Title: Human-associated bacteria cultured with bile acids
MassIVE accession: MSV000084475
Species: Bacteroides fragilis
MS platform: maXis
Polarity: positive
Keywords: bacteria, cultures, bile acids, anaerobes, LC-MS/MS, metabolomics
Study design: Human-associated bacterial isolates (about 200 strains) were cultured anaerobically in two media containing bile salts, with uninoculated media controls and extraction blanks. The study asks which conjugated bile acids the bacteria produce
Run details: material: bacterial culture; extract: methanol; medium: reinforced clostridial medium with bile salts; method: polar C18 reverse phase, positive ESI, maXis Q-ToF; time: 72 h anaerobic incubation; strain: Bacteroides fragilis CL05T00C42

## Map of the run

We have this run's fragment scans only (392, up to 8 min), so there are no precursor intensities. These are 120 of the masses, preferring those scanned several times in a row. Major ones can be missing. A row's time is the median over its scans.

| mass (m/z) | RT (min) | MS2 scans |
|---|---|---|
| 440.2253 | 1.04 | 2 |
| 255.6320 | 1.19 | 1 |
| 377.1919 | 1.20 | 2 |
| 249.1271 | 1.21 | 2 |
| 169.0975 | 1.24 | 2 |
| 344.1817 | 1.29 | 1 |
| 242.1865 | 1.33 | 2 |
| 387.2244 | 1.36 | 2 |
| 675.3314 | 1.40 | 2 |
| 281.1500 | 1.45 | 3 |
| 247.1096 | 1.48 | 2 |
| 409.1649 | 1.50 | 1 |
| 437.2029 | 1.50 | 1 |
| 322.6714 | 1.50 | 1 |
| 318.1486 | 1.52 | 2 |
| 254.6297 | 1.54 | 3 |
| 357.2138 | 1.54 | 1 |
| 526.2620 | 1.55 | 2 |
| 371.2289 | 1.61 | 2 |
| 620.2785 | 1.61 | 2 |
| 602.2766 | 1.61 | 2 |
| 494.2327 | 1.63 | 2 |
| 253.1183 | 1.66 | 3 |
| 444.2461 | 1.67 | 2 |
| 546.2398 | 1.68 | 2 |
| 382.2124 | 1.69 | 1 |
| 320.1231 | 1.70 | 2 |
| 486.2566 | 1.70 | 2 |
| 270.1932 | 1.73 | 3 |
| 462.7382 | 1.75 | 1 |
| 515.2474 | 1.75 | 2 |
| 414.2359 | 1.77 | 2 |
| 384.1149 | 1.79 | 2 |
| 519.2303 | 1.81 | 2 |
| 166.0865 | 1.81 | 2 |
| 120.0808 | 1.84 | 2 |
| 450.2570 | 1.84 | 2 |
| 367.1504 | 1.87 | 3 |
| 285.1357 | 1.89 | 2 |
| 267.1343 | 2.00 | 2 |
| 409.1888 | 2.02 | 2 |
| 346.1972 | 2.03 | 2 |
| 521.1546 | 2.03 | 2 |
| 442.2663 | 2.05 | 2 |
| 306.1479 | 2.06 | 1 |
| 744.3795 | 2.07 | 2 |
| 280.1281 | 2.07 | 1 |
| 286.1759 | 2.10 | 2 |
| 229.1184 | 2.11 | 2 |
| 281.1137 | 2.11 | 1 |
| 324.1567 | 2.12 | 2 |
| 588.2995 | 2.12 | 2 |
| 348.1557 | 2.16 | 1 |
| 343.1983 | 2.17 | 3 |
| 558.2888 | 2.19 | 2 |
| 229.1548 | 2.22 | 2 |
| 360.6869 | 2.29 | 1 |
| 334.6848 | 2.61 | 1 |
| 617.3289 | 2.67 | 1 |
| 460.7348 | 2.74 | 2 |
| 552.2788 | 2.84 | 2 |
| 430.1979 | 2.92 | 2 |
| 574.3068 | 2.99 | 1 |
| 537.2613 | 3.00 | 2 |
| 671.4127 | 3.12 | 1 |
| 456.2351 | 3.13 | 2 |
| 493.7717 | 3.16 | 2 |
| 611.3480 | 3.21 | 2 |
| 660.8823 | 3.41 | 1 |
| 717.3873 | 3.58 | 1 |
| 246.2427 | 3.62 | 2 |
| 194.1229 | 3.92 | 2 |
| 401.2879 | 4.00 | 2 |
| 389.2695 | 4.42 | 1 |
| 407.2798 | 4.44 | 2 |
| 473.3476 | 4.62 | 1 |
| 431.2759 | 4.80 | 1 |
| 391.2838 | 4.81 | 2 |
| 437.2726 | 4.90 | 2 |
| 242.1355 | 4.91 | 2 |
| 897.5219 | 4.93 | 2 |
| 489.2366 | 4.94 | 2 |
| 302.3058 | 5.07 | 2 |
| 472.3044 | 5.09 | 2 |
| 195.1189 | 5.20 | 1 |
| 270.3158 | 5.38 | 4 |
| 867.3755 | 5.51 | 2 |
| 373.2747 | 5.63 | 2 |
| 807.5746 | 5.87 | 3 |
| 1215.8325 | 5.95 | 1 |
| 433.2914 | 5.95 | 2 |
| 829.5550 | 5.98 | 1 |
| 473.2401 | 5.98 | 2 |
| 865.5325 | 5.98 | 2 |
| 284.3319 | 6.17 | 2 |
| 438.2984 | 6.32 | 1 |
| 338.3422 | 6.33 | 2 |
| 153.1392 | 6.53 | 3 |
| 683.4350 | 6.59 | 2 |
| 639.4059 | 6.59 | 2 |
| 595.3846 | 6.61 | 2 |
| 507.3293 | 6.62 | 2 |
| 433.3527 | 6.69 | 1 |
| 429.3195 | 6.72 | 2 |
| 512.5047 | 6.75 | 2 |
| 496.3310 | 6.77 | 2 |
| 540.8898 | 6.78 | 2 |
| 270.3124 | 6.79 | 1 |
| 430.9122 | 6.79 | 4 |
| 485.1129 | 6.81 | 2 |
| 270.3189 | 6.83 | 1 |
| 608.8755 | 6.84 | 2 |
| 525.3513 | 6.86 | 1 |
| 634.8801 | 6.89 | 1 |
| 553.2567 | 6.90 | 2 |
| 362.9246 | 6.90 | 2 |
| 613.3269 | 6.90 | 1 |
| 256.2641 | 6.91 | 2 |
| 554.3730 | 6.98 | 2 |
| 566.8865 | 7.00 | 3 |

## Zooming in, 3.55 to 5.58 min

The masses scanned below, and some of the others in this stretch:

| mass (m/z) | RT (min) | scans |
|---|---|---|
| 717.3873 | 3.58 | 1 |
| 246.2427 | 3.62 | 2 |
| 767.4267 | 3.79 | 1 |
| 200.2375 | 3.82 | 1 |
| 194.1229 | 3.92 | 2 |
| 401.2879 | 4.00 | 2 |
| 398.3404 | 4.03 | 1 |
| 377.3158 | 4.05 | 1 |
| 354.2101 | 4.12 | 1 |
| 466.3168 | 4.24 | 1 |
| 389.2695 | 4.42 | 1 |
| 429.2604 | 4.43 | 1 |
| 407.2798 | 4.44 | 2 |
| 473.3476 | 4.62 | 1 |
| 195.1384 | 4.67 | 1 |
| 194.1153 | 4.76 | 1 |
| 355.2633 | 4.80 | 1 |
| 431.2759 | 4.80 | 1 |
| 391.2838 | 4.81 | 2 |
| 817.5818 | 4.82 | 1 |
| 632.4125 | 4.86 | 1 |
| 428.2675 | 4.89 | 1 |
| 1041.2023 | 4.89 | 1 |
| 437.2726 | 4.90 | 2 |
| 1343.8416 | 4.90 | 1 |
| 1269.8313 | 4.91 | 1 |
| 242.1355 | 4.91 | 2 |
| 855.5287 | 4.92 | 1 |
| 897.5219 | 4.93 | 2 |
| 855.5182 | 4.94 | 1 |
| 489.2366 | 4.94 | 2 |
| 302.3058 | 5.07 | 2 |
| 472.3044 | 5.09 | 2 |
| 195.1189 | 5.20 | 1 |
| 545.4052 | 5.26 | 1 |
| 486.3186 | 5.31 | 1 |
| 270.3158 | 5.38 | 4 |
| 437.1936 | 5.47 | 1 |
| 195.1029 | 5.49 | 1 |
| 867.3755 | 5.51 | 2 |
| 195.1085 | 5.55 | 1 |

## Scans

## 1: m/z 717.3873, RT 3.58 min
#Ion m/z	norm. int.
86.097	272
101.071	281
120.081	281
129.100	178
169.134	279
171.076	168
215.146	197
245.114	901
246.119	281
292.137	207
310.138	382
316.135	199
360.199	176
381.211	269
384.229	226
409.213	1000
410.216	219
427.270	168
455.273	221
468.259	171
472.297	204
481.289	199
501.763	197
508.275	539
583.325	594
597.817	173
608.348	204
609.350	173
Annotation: Fragments with one fitting formula: 169.134 C9H17N2O+, 120.081 C8H10N+, 101.071 C4H9N2O+, 86.097 C5H12N+.

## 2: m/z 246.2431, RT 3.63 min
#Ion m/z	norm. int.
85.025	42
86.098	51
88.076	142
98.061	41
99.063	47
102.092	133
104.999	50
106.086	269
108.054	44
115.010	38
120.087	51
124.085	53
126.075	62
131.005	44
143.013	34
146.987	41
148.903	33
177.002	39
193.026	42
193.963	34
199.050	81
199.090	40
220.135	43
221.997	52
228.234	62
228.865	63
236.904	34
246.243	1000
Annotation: Composition C14H32NO2+; not identified further.

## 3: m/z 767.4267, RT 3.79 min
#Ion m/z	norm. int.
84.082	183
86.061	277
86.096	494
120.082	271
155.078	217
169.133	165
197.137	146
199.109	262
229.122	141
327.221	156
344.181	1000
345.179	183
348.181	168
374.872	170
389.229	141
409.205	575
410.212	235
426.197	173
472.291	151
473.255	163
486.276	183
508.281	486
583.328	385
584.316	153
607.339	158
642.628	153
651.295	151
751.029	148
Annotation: Fragments with one fitting formula: 86.096 C5H12N+, 86.061 C4H8NO+, 84.082 C5H10N+.

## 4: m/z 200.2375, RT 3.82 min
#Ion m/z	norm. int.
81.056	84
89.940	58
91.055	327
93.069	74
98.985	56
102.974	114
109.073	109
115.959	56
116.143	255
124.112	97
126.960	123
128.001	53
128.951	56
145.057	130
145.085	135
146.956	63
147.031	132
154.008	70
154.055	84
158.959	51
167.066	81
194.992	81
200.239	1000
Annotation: Fragments with one fitting formula: 116.143 C7H18N+.

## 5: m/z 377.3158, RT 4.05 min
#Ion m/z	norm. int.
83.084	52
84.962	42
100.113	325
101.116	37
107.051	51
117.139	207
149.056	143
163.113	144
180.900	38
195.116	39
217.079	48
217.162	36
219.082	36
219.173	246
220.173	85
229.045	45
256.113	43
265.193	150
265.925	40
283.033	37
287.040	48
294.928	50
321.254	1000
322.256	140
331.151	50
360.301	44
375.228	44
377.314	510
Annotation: Composition C23H41N2O2+; not identified further. This scan alone may not settle the call.
Chance of each structure for C23H40N2O2 [M+H]+:
- CC(C)(C)c1cc(CCC(=O)NCCCCCCN)cc(C(C)(C)C)c1O (17%)
- CCCCCC(N)NC(=O)CCc1cc(C(C)(C)C)c(O)c(C(C)(C)C)c1 (3%)
- other (80%)
Peaks:
- m/z 100.113 C6H14N+
- m/z 117.139 C6H17N2+
- m/z 321.254 C19H33N2O2+
- m/z 377.314 precursor

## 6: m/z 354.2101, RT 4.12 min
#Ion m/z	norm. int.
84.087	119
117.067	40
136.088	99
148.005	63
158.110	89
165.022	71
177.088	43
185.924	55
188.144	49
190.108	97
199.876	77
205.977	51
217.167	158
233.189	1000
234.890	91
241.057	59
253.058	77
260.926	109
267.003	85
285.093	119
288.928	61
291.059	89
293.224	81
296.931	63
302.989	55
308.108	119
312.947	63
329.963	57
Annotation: C19H32NO3S+; most likely C19H31NO3S as [M+H]+. No structure assigned. This scan alone may not settle the call.
Peaks:
- m/z 188.144 C13H18N+
- m/z 233.189 C16H25O+

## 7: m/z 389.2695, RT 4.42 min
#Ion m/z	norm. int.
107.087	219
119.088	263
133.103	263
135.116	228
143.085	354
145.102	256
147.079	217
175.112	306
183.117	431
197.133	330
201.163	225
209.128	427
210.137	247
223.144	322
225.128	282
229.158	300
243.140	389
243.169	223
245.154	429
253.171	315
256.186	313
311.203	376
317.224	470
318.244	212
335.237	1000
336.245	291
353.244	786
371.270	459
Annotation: Composition C24H37O4+; not identified further.

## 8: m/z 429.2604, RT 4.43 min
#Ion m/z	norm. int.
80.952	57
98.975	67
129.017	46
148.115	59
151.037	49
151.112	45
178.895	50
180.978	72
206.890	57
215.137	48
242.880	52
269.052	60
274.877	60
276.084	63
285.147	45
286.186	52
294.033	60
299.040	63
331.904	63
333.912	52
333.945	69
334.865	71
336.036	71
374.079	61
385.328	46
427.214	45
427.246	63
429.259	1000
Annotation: Best ion formula, uncertain: C24H38NaO5+. This scan alone may not settle the call.

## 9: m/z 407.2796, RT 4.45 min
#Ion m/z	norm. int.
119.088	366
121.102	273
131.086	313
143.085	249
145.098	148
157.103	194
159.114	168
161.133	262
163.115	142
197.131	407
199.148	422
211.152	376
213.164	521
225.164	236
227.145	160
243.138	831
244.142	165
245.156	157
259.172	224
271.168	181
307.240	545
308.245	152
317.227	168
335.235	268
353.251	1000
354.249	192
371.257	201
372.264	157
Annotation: Composition C24H39O5+; not identified further. This scan alone may not settle the call.

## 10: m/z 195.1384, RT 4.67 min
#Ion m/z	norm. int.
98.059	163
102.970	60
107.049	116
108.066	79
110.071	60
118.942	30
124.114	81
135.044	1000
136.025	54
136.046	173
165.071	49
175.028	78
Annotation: Best ion formula, uncertain: C12H19O2+. This scan alone may not settle the call. Much of the strong signal is not assigned to this ion.

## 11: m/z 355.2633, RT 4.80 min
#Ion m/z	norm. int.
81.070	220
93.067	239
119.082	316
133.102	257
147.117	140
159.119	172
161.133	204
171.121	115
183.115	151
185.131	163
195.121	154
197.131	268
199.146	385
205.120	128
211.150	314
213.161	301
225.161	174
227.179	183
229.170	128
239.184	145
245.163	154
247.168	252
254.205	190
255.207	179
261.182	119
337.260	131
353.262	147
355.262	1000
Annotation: Composition C24H35O2+; not identified further.

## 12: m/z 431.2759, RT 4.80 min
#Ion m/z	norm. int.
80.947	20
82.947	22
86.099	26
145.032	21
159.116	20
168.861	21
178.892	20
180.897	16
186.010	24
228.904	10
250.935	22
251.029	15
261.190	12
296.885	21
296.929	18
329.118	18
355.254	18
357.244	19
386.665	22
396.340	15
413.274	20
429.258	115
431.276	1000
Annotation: Composition C24H40NaO5+; not identified further. This scan alone may not settle the call.

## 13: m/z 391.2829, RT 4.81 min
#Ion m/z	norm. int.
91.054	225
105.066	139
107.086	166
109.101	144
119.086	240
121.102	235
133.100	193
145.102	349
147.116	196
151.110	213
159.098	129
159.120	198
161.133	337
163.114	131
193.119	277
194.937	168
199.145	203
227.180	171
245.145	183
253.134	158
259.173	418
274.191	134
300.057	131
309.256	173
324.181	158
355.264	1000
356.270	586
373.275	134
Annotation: Fragments with one fitting formula: 161.133 C12H17+, 147.116 C11H15+, 145.102 C11H13+, 133.100 C10H13+, 121.102 C9H13+, 119.086 C9H11+, 109.101 C8H13+, 107.086 C8H11+, 91.054 C7H7+.

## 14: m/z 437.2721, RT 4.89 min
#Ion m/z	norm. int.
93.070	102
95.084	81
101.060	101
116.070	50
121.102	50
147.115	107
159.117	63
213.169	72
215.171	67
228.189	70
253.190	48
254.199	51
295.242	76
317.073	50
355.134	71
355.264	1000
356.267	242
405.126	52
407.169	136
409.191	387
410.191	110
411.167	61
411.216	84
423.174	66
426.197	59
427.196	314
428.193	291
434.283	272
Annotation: Best ion formula, uncertain: C25H41O4S+. This scan alone may not settle the call. Much of the strong signal is not assigned to this ion.

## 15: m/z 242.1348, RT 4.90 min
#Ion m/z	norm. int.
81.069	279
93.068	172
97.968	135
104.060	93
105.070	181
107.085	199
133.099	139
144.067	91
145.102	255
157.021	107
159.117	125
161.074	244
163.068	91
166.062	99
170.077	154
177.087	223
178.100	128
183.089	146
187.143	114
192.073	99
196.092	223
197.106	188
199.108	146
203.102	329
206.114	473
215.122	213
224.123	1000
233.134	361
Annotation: Neutral losses: H2O to 224.123, 2 H2O to 206.114, C2H6O to 196.092.

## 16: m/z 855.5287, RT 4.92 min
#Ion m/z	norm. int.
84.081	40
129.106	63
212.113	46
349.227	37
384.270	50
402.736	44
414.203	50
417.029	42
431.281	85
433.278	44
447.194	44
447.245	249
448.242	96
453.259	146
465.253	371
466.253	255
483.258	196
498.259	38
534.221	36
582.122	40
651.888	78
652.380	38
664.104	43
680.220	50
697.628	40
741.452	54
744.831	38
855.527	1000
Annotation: Fragments with one fitting formula: 84.081 C5H10N+.

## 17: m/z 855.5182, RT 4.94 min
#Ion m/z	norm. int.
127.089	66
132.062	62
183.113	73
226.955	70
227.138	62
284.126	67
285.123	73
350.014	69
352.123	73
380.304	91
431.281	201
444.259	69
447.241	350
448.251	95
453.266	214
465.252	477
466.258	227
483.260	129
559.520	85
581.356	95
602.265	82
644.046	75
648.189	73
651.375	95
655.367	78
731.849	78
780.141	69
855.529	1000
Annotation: Unknown.

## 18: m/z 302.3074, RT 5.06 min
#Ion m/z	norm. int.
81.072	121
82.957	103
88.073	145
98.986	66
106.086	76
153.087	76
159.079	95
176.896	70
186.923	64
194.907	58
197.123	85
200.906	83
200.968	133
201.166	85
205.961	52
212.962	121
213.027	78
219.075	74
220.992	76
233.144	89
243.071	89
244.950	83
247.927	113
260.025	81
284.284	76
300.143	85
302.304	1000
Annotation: Composition C18H40NO2+; not identified further. This scan alone may not settle the call.

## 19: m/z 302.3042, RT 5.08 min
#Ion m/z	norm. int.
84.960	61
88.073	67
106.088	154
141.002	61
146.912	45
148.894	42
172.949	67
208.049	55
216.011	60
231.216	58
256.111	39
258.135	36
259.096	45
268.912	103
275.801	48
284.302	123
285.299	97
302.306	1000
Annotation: Composition C18H40NO2+; not identified further. This scan alone may not settle the call.

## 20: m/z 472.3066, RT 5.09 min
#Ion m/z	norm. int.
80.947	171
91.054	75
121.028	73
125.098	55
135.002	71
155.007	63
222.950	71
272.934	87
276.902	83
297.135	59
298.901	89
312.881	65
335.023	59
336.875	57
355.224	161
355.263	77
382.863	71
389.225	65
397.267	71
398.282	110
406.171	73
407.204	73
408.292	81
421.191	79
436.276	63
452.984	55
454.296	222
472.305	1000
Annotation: Best ion formula, uncertain: C28H42NO5+.

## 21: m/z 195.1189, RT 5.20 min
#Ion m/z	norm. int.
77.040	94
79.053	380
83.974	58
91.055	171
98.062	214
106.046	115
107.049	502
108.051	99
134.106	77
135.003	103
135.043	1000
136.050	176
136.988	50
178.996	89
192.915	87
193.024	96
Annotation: Fragments with one fitting formula: 79.053 C6H7+.

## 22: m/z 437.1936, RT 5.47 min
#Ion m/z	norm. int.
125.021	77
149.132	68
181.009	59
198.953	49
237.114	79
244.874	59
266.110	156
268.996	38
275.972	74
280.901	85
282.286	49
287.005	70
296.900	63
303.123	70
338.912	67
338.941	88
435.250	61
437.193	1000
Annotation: Best ion formula, uncertain: C24H30NaO6+. This scan alone may not settle the call.

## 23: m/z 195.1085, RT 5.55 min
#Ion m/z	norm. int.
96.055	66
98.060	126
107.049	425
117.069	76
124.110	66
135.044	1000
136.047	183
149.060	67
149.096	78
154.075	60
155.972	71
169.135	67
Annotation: No annotation.

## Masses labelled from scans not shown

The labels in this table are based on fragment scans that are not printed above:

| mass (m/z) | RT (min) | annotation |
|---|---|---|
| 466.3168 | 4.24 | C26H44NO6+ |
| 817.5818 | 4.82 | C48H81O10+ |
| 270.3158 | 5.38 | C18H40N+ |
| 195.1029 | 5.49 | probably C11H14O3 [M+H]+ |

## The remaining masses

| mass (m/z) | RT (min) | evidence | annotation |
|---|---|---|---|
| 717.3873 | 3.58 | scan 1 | unknown |
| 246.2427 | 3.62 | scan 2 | probably C14H32NO2+ |
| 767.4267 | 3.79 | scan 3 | unknown |
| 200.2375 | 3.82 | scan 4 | unknown |
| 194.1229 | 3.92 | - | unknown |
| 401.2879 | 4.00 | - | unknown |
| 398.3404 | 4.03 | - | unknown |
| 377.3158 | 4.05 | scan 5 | probably C23H41N2O2+ |
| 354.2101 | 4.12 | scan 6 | probably C19H31NO3S [M+H]+ |
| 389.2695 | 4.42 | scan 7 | probably C24H37O4+ |
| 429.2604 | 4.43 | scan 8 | tentatively C24H38NaO5+ |
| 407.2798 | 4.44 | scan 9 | probably C24H39O5+ |
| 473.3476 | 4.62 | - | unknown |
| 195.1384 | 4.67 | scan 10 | tentatively C12H19O2+ (the spectrum may be mixed) |
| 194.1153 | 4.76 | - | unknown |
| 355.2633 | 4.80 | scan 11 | probably C24H35O2+ |
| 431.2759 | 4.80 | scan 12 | probably C24H40NaO5+ |
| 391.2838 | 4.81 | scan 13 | unknown |
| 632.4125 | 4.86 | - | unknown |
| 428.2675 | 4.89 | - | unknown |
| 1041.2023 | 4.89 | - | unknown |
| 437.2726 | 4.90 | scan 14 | tentatively C25H41O4S+ (the spectrum may be mixed) |
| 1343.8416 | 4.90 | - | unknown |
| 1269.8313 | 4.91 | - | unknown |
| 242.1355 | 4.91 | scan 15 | unknown |
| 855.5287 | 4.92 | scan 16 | unknown |
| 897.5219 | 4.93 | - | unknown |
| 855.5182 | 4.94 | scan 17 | unknown |
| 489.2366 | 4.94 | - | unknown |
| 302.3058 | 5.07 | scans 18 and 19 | probably C18H40NO2+ |
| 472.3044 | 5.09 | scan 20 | tentatively C28H42NO5+ |
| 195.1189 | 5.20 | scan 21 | unknown |
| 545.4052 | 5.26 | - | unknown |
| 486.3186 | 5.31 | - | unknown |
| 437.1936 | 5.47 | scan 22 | tentatively C24H30NaO6+ |
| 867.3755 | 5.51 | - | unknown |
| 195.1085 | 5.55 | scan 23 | unknown |